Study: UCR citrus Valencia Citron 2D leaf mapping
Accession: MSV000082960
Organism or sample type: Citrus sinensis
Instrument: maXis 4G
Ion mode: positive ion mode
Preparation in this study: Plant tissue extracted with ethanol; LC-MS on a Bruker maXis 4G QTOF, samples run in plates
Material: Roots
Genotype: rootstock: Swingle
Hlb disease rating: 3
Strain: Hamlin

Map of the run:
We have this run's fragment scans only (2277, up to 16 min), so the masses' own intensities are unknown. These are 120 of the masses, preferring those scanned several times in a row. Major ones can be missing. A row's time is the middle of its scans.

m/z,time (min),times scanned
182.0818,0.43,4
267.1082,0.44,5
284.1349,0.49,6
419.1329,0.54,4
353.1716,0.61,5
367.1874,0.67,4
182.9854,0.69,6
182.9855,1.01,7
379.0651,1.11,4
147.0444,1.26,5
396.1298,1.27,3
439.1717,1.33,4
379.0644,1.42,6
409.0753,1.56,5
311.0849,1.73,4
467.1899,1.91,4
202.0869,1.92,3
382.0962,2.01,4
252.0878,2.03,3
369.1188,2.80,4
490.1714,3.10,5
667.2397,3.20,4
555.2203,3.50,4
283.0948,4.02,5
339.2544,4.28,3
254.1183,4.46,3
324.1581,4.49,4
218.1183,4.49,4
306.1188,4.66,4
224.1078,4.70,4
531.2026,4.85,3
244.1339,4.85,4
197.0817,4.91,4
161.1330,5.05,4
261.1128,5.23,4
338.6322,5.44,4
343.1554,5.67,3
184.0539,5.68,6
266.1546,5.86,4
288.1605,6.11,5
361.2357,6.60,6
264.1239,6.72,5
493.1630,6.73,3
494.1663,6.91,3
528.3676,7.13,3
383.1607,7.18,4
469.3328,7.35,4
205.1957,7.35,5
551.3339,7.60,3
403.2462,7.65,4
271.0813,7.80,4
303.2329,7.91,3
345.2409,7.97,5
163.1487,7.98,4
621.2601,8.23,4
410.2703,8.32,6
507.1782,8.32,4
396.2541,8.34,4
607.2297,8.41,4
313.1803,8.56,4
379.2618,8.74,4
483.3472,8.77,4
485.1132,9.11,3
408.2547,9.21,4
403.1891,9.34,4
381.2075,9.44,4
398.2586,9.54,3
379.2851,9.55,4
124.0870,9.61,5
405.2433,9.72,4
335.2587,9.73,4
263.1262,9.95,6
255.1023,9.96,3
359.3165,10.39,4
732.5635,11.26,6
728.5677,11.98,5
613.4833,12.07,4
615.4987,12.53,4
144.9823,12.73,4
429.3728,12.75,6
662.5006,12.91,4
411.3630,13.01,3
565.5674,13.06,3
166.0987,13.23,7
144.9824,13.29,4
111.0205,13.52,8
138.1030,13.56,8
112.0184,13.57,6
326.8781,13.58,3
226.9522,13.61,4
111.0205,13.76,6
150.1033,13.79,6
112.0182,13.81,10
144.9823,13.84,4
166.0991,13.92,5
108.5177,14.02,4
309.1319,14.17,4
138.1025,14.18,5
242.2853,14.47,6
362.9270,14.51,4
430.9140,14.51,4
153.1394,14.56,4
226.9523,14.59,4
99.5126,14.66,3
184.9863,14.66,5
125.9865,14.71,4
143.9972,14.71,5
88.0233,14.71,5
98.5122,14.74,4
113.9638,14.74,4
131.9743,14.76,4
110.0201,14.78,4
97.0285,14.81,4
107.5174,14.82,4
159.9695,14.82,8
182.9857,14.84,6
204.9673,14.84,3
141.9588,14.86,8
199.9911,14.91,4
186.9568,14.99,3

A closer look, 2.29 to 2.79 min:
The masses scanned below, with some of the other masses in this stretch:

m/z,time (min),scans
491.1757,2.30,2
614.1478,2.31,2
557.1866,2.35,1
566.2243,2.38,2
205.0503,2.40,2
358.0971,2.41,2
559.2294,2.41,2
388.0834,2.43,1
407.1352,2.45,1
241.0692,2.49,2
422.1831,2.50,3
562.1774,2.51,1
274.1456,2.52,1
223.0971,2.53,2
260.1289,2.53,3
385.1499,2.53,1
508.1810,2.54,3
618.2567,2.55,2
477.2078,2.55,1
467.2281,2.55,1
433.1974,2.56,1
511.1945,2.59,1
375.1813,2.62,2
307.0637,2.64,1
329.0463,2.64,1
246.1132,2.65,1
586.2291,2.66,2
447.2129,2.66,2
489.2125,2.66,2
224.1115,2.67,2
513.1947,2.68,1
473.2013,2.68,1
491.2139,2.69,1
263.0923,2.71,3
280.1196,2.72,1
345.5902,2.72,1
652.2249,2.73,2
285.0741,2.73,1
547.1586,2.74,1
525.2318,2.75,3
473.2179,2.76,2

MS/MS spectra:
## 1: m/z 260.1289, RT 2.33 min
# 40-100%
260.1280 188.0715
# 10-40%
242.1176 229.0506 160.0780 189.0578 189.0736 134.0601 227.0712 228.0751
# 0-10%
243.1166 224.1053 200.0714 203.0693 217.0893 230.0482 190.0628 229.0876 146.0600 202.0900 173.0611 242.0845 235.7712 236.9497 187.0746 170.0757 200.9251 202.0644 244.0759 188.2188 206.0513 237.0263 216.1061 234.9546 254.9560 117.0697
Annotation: Likely formula C15H17NO3 ([M+H]+, ion C15H18NO3+). Confidence 0.92. Class: Quinolines and derivatives.
Assigned peaks:
  117.0697 C9H9+
  134.0601 C8H8NO+
  146.0600 C9H8NO+
  188.0715 C11H10NO2+ (loss of C4H8O)
  200.0714 C12H10NO2+ (loss of C3H8O)
  242.1176 C15H16NO2+ (loss of H2O)
  260.1280 precursor
Chance of each structure for C15H17NO3 [M+H]+:
  Ribalinine, Cn1c2c(c(=O)c3ccccc31)CC(O)C(C)(C)O2: 38%
  Cn1c(=O)c2c(c3ccccc31)OC(C)(C)C(O)C2: 8%
  Cn1c2c(c(=O)c3ccccc31)CC(C(C)(C)O)O2: 5%
  Cn1c(=O)c2c(c3ccccc31)OC(C(C)(C)O)C2: 3%
  CC(O)CC1Cc2c(n(C)c3ccccc3c2=O)O1: 3%
  something else: 43%

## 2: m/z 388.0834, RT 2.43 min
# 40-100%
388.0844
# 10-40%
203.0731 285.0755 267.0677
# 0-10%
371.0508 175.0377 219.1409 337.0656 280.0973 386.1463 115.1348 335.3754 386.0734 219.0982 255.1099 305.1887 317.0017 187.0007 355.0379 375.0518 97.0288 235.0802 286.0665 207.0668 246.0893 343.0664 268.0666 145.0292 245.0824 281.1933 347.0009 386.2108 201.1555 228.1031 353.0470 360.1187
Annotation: Best ion formula, uncertain: C17H19NNaO6S+. Another ion of the same compound would help confirm this.

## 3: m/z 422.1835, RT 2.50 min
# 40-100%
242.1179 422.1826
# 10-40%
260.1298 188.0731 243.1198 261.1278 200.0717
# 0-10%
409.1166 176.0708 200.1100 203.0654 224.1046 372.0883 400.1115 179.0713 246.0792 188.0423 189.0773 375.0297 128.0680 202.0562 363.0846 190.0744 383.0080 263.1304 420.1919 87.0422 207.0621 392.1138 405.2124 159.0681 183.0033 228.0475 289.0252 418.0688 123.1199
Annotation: Likely formula C21H27NO8 ([M+H]+, ion C21H28NO8+). Confidence 0.94. Class: Quinolines and derivatives.
Assigned peaks:
  176.0708 C10H10NO2+
  200.0717 C12H10NO2+
  242.1179 C15H16NO2+
  261.1278 C19H17O+
  422.1826 precursor

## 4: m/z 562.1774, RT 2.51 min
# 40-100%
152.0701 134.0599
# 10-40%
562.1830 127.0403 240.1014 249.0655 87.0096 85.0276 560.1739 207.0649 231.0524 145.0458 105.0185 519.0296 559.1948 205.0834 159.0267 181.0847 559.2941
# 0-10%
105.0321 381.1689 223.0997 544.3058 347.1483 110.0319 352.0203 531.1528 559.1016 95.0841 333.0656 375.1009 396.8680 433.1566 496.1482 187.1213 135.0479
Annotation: Best ion formula, uncertain: C23H32NO15+. Confidence 0.80.
Assigned peaks:
  85.0276 C4H5O2+
  105.0185 C3H5O4+
  134.0599 C8H8NO+
  152.0701 C8H10NO2+
  207.0649 C11H11O4+
  231.0524 C12H9NO4+•
  240.1014 C15H14NO2+
  347.1483 C19H23O6+
  562.1830 precursor

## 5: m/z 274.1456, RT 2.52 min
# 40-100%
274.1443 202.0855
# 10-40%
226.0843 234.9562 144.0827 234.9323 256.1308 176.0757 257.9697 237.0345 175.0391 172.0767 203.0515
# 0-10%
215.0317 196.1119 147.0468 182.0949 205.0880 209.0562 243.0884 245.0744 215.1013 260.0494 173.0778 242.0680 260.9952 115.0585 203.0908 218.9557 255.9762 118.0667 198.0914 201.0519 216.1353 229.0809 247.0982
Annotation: Best ion formula, uncertain: C16H20NO3+. This scan alone may not settle the call.

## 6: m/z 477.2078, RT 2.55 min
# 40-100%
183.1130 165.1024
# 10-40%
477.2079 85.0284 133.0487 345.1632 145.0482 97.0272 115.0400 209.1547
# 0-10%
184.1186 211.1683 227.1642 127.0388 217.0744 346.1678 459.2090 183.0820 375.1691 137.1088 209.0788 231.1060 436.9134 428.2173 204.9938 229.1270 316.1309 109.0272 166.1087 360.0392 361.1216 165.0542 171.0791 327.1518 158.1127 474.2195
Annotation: Low-mass fragments fit 165.1024 C9H13N2O+, 127.0388 C6H7O3+, 85.0284 C4H5O2+.

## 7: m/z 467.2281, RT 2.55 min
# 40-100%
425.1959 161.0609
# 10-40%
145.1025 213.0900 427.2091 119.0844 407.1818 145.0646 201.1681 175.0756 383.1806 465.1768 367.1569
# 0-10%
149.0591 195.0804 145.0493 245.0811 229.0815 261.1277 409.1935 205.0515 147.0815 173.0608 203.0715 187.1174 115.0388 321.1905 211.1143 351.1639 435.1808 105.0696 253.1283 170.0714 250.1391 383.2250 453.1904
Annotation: Low-mass fragments fit 170.0714 C10H8N3+, 145.0646 C10H9O+, 115.0388 C5H7O3+, 105.0696 C8H9+.

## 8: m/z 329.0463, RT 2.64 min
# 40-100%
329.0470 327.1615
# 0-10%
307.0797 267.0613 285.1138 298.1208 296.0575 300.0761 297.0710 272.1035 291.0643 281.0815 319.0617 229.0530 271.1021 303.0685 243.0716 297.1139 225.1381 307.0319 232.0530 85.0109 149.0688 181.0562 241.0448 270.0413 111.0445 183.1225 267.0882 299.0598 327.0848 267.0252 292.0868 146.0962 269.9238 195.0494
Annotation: Ion formula C15H14NaO5S+; adduct and structure open. Another ion of the same compound would help confirm this.

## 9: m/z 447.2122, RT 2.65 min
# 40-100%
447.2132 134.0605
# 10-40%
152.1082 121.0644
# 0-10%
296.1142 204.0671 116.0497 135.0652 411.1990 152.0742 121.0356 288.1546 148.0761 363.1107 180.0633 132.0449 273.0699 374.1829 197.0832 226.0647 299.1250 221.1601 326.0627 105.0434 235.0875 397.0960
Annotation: Likely formula C23H30N2O7 ([M+H]+, ion C23H31N2O7+). Confidence 0.94. Class: Benzene and substituted derivatives.
Assigned peaks:
  116.0497 C8H6N+
  121.0644 C8H9O+
  134.0605 C8H8NO+
  152.1082 C9H14NO+
  296.1142 C14H18NO6+
  447.2132 precursor
Chance of each structure for C23H30N2O7 [M+H]+:
  CNCCc1ccc(OC2OC(COC(=O)c3ccccc3NC)C(O)C(O)C2O)cc1 (in silico): 18%
  something else: 82%

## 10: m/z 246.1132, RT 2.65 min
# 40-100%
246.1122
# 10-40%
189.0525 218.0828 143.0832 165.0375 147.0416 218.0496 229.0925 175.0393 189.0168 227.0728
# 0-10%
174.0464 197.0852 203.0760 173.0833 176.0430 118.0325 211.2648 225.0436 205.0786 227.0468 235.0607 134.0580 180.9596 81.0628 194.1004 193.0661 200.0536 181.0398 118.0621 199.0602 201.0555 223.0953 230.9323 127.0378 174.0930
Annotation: Best ion formula, uncertain: C14H16NO3+.

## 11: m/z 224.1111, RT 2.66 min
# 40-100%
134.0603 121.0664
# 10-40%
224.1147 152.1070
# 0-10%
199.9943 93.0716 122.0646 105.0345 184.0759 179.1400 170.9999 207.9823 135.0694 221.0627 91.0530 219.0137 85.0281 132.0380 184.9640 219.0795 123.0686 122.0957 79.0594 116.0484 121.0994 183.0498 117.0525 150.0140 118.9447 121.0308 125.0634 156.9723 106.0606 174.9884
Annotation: Likely formula C12H17NOS ([M+H]+, ion C12H18NOS+). This scan alone may not settle the call. Confidence 0.78.
Assigned peaks:
  105.0345 C7H5O+
  122.0646 C4H12NOS+
  134.0603 C8H8NO+ (loss of C4H10S)
  152.1070 C9H14NO+ (loss of C3H4S)

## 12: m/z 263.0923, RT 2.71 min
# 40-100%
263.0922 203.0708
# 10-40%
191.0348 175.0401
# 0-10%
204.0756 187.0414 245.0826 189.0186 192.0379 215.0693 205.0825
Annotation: Ion formula C14H15O5+; adduct and structure open. Confidence 1.00. Class: Coumarins and derivatives.
Assigned peaks:
  175.0401 C10H7O3+ (loss of C4H8O2)
  191.0348 C10H7O4+ (loss of C4H8O)
  203.0708 C12H11O3+ (loss of C2H4O2)
  263.0922 precursor

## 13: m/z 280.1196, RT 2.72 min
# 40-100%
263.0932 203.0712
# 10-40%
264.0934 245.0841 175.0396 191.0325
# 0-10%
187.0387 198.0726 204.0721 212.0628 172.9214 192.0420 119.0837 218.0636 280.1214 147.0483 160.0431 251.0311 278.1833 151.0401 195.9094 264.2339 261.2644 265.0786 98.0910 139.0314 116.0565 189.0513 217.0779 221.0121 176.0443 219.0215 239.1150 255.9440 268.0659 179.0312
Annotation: Best ion formula, uncertain: C14H18NO5+. Another ion of the same compound would help confirm this.

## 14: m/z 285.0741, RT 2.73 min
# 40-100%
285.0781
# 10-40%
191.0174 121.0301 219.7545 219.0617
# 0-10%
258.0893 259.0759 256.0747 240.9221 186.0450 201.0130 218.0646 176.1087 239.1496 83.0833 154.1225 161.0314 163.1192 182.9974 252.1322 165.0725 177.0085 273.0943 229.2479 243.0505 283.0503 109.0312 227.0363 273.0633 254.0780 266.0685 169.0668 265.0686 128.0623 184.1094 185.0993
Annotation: Mass differences fit HF to 265.0686.

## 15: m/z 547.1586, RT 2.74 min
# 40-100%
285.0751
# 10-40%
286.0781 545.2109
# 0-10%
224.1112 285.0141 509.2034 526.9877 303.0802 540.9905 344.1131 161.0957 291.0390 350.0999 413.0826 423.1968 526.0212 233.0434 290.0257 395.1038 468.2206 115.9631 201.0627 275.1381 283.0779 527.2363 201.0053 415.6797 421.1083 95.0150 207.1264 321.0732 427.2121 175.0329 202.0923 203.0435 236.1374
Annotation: Best ion formula, uncertain: C28H28NaO10+.

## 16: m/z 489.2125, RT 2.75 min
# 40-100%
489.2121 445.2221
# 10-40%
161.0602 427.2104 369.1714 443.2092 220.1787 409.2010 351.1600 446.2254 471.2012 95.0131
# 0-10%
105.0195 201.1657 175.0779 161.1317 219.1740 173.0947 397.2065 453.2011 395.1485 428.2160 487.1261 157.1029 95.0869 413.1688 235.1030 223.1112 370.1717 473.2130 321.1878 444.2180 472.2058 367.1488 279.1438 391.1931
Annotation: Likely formula C26H32O9 ([M+H]+, ion C26H33O9+). Confidence 0.92.
Assigned peaks:
  95.0131 C5H3O2+
  161.0602 C10H9O2+
  219.1740 C15H23O+
  223.1112 C16H15O+
  279.1438 C12H23O7+
  351.1600 C22H23O4+
  369.1714 C22H25O5+
  395.1485 C23H23O6+
  409.2010 C25H29O5+ (loss of CH4O4)
  445.2221 C25H33O7+ (loss of CO2)
  471.2012 C26H31O8+ (loss of H2O)
  489.2121 precursor

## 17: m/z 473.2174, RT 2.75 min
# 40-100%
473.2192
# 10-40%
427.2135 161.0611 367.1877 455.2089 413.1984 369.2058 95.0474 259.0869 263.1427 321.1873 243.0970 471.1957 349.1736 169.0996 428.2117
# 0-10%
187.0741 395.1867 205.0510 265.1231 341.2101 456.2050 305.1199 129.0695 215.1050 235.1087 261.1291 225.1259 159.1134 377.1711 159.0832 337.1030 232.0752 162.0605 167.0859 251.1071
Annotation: Best ion formula, uncertain: C26H33O8+. This scan alone may not settle the call.

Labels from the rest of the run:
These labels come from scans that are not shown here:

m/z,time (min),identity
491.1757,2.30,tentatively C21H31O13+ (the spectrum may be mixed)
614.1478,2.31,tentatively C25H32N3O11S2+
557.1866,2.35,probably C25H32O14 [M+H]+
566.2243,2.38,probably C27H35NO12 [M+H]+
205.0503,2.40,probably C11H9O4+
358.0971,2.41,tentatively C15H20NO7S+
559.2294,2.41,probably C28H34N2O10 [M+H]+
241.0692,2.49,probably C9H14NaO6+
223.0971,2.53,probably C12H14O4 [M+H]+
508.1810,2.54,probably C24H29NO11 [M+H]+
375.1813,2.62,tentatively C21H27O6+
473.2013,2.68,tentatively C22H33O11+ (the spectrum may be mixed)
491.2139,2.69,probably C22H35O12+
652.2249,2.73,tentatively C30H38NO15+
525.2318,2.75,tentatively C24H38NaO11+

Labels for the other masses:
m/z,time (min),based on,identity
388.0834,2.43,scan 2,tentatively C17H19NNaO6S+
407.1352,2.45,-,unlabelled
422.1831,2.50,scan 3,probably C21H27NO8 [M+H]+
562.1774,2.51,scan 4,tentatively C23H32NO15+
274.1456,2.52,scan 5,tentatively C16H20NO3+
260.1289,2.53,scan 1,probably C15H17NO3 [M+H]+
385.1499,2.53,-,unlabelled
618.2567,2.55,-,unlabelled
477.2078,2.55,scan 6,unlabelled
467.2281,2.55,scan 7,unlabelled
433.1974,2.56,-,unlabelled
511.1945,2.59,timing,probably [M+Na]+ of the molecule that gives 489.2125 (C26H32O9)
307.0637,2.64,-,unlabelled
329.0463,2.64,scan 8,probably C15H14NaO5S+
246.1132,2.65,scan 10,tentatively C14H16NO3+
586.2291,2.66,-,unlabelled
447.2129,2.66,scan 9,probably C23H30N2O7 [M+H]+
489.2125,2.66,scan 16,probably C26H32O9 [M+H]+
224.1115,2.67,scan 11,probably C12H17NOS [M+H]+
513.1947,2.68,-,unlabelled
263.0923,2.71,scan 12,C14H15O5+
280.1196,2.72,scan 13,tentatively C14H18NO5+
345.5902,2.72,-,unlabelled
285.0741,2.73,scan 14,unlabelled
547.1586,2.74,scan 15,tentatively C28H28NaO10+
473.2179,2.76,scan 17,tentatively C26H33O8+

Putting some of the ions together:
- At 2.66 min, 2 masses probably come from one molecule, C26H32O9: 489.2125 [M+H]+ and 511.1945 [M+Na]+.